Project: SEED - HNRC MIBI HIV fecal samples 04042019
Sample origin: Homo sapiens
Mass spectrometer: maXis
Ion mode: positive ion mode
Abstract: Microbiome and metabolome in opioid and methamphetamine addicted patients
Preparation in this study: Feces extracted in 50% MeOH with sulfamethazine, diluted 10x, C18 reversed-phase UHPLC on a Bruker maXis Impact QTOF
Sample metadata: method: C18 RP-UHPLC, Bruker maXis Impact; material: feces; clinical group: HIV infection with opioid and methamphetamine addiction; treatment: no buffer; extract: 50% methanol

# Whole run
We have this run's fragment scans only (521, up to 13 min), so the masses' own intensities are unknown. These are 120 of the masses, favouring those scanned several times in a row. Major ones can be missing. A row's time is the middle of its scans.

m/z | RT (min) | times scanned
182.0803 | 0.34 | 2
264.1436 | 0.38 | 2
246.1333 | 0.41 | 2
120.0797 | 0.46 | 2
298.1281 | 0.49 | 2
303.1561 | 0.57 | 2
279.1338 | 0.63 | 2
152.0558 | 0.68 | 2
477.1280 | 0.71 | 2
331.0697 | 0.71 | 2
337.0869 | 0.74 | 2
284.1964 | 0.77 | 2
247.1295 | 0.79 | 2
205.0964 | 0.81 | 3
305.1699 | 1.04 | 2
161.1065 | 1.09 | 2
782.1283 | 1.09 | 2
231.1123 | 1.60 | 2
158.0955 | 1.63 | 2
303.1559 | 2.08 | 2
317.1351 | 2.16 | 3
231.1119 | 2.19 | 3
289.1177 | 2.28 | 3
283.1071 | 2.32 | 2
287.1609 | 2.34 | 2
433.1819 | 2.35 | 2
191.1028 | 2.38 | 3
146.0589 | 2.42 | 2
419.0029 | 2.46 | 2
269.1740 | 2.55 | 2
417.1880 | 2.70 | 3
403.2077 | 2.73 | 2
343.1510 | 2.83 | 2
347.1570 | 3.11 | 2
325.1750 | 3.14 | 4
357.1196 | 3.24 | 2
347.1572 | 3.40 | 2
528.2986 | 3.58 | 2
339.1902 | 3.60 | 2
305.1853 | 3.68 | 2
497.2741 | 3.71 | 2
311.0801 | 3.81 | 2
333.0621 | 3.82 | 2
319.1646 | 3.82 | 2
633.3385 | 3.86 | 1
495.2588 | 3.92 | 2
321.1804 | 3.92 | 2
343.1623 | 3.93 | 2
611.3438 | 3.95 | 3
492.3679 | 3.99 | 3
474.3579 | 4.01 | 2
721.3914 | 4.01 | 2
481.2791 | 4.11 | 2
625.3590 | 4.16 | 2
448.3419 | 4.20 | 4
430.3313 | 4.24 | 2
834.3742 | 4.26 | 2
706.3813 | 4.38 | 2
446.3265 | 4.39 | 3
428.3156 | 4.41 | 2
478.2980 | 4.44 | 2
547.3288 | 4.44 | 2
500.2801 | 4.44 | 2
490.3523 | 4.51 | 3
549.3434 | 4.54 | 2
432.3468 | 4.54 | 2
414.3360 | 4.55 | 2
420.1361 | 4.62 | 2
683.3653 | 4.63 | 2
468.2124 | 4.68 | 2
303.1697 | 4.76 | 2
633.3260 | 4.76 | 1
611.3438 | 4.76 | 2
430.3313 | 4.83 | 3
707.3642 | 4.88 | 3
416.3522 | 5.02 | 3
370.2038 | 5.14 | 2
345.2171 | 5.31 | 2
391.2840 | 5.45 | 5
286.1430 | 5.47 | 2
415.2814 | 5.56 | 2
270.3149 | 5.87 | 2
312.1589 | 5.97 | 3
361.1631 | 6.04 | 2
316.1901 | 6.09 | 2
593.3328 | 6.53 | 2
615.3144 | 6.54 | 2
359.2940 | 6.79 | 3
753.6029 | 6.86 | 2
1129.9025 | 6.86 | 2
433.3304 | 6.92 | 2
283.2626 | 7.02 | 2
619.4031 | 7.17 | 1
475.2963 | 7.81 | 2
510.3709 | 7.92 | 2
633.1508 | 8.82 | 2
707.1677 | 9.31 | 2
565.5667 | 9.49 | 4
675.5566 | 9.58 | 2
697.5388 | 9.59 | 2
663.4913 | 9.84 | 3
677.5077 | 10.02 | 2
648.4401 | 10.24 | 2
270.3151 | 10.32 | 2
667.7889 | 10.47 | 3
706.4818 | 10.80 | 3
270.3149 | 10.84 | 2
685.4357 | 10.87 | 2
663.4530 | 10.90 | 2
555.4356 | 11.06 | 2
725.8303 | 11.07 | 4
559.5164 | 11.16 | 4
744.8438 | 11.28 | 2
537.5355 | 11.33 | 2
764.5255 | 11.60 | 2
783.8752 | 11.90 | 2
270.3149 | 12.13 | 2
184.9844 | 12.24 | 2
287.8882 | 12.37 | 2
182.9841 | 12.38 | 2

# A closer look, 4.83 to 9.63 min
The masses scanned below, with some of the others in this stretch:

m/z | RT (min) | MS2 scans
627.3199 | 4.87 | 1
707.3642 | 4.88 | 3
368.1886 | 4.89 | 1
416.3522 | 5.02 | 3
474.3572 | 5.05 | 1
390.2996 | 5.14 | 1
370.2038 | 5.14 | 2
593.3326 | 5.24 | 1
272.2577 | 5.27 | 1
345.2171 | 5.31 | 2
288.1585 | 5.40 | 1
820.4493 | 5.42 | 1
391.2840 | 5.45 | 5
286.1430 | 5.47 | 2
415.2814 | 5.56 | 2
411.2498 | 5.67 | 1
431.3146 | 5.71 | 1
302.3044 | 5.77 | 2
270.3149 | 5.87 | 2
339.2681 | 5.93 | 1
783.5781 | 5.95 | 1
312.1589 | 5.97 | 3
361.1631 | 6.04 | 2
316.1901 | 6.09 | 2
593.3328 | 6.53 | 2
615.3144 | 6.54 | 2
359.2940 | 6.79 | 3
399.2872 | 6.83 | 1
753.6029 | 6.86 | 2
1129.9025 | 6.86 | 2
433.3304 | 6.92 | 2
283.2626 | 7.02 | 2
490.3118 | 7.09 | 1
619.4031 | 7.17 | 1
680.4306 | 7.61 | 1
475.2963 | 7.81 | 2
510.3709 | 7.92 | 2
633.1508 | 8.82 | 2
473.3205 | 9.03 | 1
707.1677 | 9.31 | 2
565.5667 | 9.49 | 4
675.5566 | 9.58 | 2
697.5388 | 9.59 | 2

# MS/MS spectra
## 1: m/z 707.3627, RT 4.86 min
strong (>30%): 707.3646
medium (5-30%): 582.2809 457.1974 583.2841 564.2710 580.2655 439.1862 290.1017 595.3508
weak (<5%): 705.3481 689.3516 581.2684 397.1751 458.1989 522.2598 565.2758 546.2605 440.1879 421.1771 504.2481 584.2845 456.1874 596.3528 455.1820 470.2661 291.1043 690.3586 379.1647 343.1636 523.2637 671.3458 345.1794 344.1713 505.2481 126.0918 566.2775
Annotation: Mass differences fit H2O to 689.3516. Formula candidates: C38H51N4O9+, score 0.13. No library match.

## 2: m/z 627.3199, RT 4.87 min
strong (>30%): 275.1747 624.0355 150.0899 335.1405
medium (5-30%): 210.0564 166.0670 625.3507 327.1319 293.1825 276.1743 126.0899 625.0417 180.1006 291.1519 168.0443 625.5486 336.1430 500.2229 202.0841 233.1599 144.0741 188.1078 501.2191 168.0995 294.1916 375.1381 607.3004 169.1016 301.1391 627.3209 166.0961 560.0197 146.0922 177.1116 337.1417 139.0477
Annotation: Ion C33H47N4O6S+, likely [M+H]+ of C33H46N4O6S; structure open. This scan alone may not settle the call.
Assigned peaks: 126.0899 = C7H12NO+ | 146.0922 = C5H12N3O2+ | 150.0899 = C9H12NO+ | 166.0670 = C9H12NS+ | 166.0961 = C8H12N3O+ | 168.0443 = C11H6NO+ | 169.1016 = C13H13+ | 180.1006 = C10H14NO2+ | 202.0841 = C12H12NO2+ | 210.0564 = C10H12NO2S+ | 233.1599 = C9H21N4O3+ | 501.2191 = C30H33N2O3S+ | 627.3209 = C33H47N4O6S+ (precursor)

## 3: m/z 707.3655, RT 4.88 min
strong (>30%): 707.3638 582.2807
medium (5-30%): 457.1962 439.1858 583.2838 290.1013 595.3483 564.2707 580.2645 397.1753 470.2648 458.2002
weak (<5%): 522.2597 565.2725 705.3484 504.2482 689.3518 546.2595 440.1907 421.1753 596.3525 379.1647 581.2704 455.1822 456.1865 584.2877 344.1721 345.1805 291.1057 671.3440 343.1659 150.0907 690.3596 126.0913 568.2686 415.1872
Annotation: Formula candidates: C43H51N2O7+, score 0.12. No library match.

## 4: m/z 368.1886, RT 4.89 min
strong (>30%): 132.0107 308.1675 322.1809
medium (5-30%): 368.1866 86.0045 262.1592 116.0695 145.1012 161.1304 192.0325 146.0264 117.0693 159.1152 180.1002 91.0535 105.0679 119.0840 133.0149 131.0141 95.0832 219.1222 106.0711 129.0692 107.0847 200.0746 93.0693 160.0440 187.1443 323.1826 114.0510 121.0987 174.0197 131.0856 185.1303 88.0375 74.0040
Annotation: Ion C19H30NO4S+, likely [M+H]+ of C19H29NO4S; structure open.
Assigned peaks: 74.0040 = C2H4NS+ | 86.0045 = C3H4NS+ | 88.0375 = C3H6NO2+ | 91.0535 = C7H7+ | 93.0693 = C7H9+ | 105.0679 = C8H9+ | 107.0847 = C8H11+ | 116.0695 = C5H10NO2+ | 117.0693 = C9H9+ | 119.0840 = C9H11+ | 129.0692 = C10H9+ | 131.0141 = C5H7O2S+ | 131.0856 = C10H11+ | 132.0107 = C4H6NO2S+ | 145.1012 = C11H13+ | 146.0264 = C5H8NO2S+ | 159.1152 = C12H15+ | 161.1304 = C12H17+ | 174.0197 = C6H8NO3S+ | 180.1002 = C10H14NO2+ | 185.1303 = C14H17+ | 192.0325 = C6H10NO4S+ | 200.0746 = C9H14NO2S+ | 308.1675 = C17H26NO2S+ (loss of C2H4O2) | 322.1809 = C18H28NO2S+ (loss of CH2O2) | 368.1866 = C19H30NO4S+ (precursor)

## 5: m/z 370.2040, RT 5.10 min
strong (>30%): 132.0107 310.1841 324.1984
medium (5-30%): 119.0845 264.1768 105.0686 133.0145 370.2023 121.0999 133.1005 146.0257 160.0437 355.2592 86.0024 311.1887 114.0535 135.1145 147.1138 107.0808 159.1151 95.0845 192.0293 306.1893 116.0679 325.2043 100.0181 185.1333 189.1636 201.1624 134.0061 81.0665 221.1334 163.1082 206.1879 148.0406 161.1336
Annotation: Ion C19H32NO4S+, likely [M+H]+ of C19H31NO4S; structure open.
Assigned peaks: 95.0845 = C7H11+ | 105.0686 = C8H9+ | 114.0535 = C5H8NO2+ | 119.0845 = C9H11+ | 121.0999 = C9H13+ | 132.0107 = C4H6NO2S+ | 133.1005 = C10H13+ | 134.0061 = C7H4NS+ | 135.1145 = C10H15+ | 146.0257 = C5H8NO2S+ | 148.0406 = C5H10NO2S+ | 159.1151 = C12H15+ | 161.1336 = C9H21S+ | 185.1333 = C11H21S+ | 189.1636 = C14H21+ | 201.1624 = C15H21+ | 206.1879 = C14H24N+ | 221.1334 = C14H21S+ | 264.1768 = C16H26NS+ | 306.1893 = C18H28NOS+ (loss of CH2O2 + H2O) | 310.1841 = C17H28NO2S+ (loss of C2H4O2) | 324.1984 = C18H30NO2S+ (loss of CH2O2) | 370.2023 = C19H32NO4S+ (precursor)

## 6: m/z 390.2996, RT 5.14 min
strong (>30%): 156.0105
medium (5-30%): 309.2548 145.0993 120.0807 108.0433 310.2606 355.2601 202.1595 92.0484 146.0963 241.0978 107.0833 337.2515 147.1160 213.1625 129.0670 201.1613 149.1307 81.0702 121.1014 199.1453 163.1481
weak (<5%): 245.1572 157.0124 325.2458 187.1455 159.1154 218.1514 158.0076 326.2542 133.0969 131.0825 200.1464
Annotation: Best ion formula, uncertain: C24H40NO3+.
Assigned peaks: 81.0702 = C6H9+ | 92.0484 = C6H6N+ | 108.0433 = C6H6NO+ | 120.0807 = C8H10N+ | 121.1014 = C9H13+ | 145.0993 = C11H13+ | 146.0963 = C10H12N+ | 147.1160 = C11H15+ | 149.1307 = C11H17+ | 159.1154 = C12H15+ | 163.1481 = C12H19+ | 187.1455 = C14H19+ | 199.1453 = C15H19+ | 201.1613 = C15H21+ | 202.1595 = C14H20N+ | 213.1625 = C16H21+ | 218.1514 = C14H20NO+ | 309.2548 = C23H33+ | 337.2515 = C24H33O+ (loss of 2 H2O + NH3) | 355.2601 = C24H35O2+ (loss of H2O + NH3)

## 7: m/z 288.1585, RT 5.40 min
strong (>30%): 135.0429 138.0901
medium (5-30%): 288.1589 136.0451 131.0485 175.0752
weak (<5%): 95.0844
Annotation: Likely Piperanine, O=C(C=CCCc1ccc2c(c1)OCO2)N1CCCCC1 (C17H21NO3, [M+H]+).
Assigned peaks: 95.0844 = C7H11+ | 131.0485 = C9H7O+ | 135.0429 = C8H7O2+ methylenedioxybenzyl or methoxybenzoyl | 138.0901 = C8H12NO+ | 175.0752 = C11H11O2+ | 288.1589 = C17H22NO3+ (precursor)
Chance of each structure for C17H21NO3 [M+H]+: 0.84 Piperanine, O=C(C=CCCc1ccc2c(c1)OCO2)N1CCCCC1 | 0.16 none of these

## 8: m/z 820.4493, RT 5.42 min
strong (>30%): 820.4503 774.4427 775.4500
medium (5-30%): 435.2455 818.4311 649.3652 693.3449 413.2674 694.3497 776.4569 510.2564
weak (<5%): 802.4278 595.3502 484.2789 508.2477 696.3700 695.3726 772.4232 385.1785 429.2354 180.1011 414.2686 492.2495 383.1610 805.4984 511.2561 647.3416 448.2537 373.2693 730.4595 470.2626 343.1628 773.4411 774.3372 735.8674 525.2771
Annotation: Best ion formula, uncertain: C42H68NaO14+. What was isolated is the M+1 isotope of that ion.

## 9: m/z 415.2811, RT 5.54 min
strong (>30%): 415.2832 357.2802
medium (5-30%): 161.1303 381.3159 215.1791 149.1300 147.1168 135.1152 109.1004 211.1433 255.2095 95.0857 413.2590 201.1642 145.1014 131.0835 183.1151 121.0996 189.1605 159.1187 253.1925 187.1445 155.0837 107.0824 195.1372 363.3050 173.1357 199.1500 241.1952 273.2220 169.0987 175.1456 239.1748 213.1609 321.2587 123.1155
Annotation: Best ion formula, uncertain: C24H40NaO4+.
Assigned peaks: 95.0857 = C7H11+ | 109.1004 = C8H13+ | 121.0996 = C9H13+ | 123.1155 = C9H15+ | 135.1152 = C10H15+ | 145.1014 = C11H13+ | 147.1168 = C11H15+ | 155.0837 = C12H11+ | 183.1151 = C14H15+ | 195.1372 = C12H19O2+ | 201.1642 = C15H21+ | 215.1791 = C16H23+ | 241.1952 = C18H25+ | 255.2095 = C19H27+ | 273.2220 = C19H29O+ | 415.2832 = C24H40NaO4+ (precursor)

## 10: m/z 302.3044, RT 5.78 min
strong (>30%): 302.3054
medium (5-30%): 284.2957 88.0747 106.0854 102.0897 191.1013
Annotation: Ion formula C18H40NO2+; adduct and structure open.

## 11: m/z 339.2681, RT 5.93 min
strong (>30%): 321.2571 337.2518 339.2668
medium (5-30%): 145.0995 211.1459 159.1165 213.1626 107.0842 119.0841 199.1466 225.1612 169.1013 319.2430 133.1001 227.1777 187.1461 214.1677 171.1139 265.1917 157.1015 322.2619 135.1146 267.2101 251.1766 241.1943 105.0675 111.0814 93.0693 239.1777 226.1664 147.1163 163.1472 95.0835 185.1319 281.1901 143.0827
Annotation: Best ion formula, uncertain: C24H35O+.
Assigned peaks: 93.0693 = C7H9+ | 95.0835 = C7H11+ | 107.0842 = C8H11+ | 119.0841 = C9H11+ | 133.1001 = C10H13+ | 135.1146 = C10H15+ | 145.0995 = C11H13+ | 147.1163 = C11H15+ | 157.1015 = C12H13+ | 159.1165 = C12H15+ | 163.1472 = C12H19+ | 169.1013 = C13H13+ | 185.1319 = C14H17+ | 187.1461 = C14H19+ | 199.1466 = C15H19+ | 211.1459 = C16H19+ | 213.1626 = C16H21+ | 225.1612 = C17H21+ | 227.1777 = C17H23+ | 239.1777 = C18H23+ | 241.1943 = C18H25+ (loss of C6H10O) | 251.1766 = C19H23+ (loss of C5H12O) | 265.1917 = C20H25+ (loss of C4H10O) | 267.2101 = C20H27+ (loss of C4H8O) | 281.1901 = C20H25O+ (loss of C4H10) | 321.2571 = C24H33+ (loss of H2O) | 339.2668 = C24H35O+ (precursor)

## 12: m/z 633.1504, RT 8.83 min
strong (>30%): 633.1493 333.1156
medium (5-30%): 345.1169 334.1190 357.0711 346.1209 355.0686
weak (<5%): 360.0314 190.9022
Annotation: Reads as siloxane background ion. This scan alone may not settle the call.

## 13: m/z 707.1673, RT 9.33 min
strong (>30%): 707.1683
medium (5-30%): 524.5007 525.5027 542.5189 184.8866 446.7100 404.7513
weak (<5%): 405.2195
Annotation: Reads as siloxane background ion. This scan alone may not settle the call.

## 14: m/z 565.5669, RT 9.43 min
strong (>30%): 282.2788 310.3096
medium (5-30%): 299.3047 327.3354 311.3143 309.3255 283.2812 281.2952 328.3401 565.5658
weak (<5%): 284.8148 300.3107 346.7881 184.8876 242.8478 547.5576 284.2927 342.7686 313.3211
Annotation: Likely N-[2-(hexadecanoylamino)ethyl]octadecanamide, CCCCCCCCCCCCCCCCCC(=O)NCCNC(=O)CCCCCCCCCCCCCCC or a close isomer (C36H72N2O2, [M+H]+).
Assigned peaks: 281.2952 = C18H37N2+ | 282.2788 = C18H36NO+ | 299.3047 = C18H39N2O+ | 309.3255 = C20H41N2+ | 310.3096 = C20H40NO+ | 327.3354 = C20H43N2O+ | 565.5658 = C36H73N2O2+ (precursor)

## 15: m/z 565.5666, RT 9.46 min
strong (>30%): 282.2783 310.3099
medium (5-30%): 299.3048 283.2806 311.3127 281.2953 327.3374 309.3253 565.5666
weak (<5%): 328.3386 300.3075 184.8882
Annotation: Likely N-[2-(hexadecanoylamino)ethyl]octadecanamide, CCCCCCCCCCCCCCCCCC(=O)NCCNC(=O)CCCCCCCCCCCCCCC or a close isomer (C36H72N2O2, [M+H]+).
Assigned peaks: 281.2953 = C18H37N2+ | 282.2783 = C18H36NO+ | 299.3048 = C18H39N2O+ | 309.3253 = C20H41N2+ | 310.3099 = C20H40NO+ | 327.3374 = C20H43N2O+ | 565.5666 = C36H73N2O2+ (precursor)

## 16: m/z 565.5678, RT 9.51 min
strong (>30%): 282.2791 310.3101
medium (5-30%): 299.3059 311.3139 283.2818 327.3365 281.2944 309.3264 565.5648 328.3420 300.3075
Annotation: Likely N-[2-(hexadecanoylamino)ethyl]octadecanamide, CCCCCCCCCCCCCCCCCC(=O)NCCNC(=O)CCCCCCCCCCCCCCC or a close isomer (C36H72N2O2, [M+H]+). Class: Fatty Acyls.
Assigned peaks: 281.2944 = C18H37N2+ | 282.2791 = C18H36NO+ | 299.3059 = C18H39N2O+ | 309.3264 = C20H41N2+ | 310.3101 = C20H40NO+ | 327.3365 = C20H43N2O+ | 565.5648 = C36H73N2O2+ (precursor)

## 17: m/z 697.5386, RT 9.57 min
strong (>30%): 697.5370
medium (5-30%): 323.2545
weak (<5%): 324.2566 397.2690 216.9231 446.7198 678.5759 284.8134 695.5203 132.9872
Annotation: Best ion formula, uncertain: C44H73O6+. This scan alone may not settle the call.
Assigned peaks: 323.2545 = C20H35O3+ | 397.2690 = C26H37O3+ | 697.5370 = C44H73O6+ (precursor)

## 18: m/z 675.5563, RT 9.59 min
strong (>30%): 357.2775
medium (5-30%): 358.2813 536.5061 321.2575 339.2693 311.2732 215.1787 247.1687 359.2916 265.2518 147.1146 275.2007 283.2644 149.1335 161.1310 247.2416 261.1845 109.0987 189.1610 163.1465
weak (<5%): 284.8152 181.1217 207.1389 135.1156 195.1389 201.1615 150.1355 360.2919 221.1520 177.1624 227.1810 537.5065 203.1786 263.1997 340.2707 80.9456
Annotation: Ion C42H75O6+, likely [M+H]+ of C42H74O6; structure open. Class: Steroids and steroid derivatives.
Assigned peaks: 135.1156 = C10H15+ | 147.1146 = C11H15+ | 161.1310 = C12H17+ | 163.1465 = C12H19+ | 181.1217 = C11H17O2+ | 189.1610 = C14H21+ | 201.1615 = C15H21+ | 215.1787 = C16H23+ | 247.1687 = C16H23O2+ | 247.2416 = C18H31+ | 261.1845 = C17H25O2+ | 265.2518 = C18H33O+ | 275.2007 = C18H27O2+ | 311.2732 = C23H35+ | 321.2575 = C24H33+ | 357.2775 = C24H37O2+ | 359.2916 = C24H39O2+
Chance of each structure for C42H74O6 [M+H]+: 0.08 CCCCCCC(O)CCCCCCCCCCC(=O)OC1CCC2(C)C(CCC3C2CC(O)C2(C)C(C(C)CCC(=O)O)CCC32)C1 (in silico) | 0.06 CCCCCCC(O)CCCCCCCCCCC(=O)OC1CCC2(C)C(C1)CC(O)C1C2CCC2(C)C(C(C)CCC(=O)O)CCC12 (in silico) | 0.86 none of these

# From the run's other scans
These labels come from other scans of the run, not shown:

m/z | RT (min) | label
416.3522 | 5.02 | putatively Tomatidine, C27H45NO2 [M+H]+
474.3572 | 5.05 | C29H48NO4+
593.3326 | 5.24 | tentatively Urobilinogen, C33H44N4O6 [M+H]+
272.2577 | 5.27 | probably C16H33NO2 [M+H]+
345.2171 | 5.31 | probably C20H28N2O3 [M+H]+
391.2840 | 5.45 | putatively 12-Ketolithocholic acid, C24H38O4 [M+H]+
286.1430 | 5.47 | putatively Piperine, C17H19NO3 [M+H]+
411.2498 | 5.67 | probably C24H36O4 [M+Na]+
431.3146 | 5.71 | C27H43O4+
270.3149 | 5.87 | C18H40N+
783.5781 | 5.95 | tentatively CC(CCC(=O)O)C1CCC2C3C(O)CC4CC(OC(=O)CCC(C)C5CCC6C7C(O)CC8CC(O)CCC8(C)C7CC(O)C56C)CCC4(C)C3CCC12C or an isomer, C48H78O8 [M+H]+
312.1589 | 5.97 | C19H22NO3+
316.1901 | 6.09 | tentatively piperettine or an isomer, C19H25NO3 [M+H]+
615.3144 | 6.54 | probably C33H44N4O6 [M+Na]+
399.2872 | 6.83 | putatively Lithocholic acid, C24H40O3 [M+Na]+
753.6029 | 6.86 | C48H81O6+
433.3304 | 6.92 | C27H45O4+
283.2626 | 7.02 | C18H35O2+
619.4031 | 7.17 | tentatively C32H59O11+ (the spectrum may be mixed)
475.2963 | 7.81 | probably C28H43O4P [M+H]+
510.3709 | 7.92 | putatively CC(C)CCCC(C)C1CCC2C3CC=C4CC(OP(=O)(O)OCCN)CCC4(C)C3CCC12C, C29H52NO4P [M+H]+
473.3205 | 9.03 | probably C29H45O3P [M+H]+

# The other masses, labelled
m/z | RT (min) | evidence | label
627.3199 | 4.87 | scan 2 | probably C33H46N4O6S [M+H]+
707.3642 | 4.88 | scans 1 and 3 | not assigned
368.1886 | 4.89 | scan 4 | probably C19H29NO4S [M+H]+
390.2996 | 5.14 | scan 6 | tentatively C24H40NO3+
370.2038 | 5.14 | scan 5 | probably C19H31NO4S [M+H]+
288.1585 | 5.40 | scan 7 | likely Piperanine, C17H21NO3 [M+H]+
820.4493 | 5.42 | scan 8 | perhaps an isotope peak of C42H68NaO14+
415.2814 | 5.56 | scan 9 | tentatively C24H40NaO4+
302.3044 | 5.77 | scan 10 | probably C18H40NO2+
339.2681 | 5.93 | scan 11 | tentatively C24H35O+
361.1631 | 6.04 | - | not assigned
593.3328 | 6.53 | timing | probably [M+H]+ of the molecule that gives 615.3144 (C33H44N4O6)
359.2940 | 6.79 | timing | probably [M+H-H2O]+ of the molecule that gives 399.2872 (putatively Lithocholic acid)
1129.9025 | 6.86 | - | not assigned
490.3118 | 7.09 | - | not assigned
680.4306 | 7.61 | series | likely a PEG-type polymer or detergent, one of a series 44.026 Da apart in neutral mass
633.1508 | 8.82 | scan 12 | probably a siloxane background ion
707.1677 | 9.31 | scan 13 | probably a siloxane background ion
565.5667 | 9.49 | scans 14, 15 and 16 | likely N-[2-(hexadecanoylamino)ethyl]octadecanamide or an isomer, C36H72N2O2 [M+H]+, usually a lab contaminant
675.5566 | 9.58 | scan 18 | probably C42H74O6 [M+H]+
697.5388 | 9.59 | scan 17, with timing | tentatively C44H73O6+, though it may just be [M+Na]+ of the molecule that gives 675.5566 (C42H74O6)

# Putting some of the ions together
- At 6.54 min, 2 masses probably come from one molecule, C33H44N4O6: 615.3144 [M+Na]+ and 593.3328 [M+H]+.
- At 6.83 min, 2 masses probably come from one molecule, putatively Lithocholic acid (C24H40O3): 399.2872 [M+Na]+ and 359.2940 [M+H-H2O]+.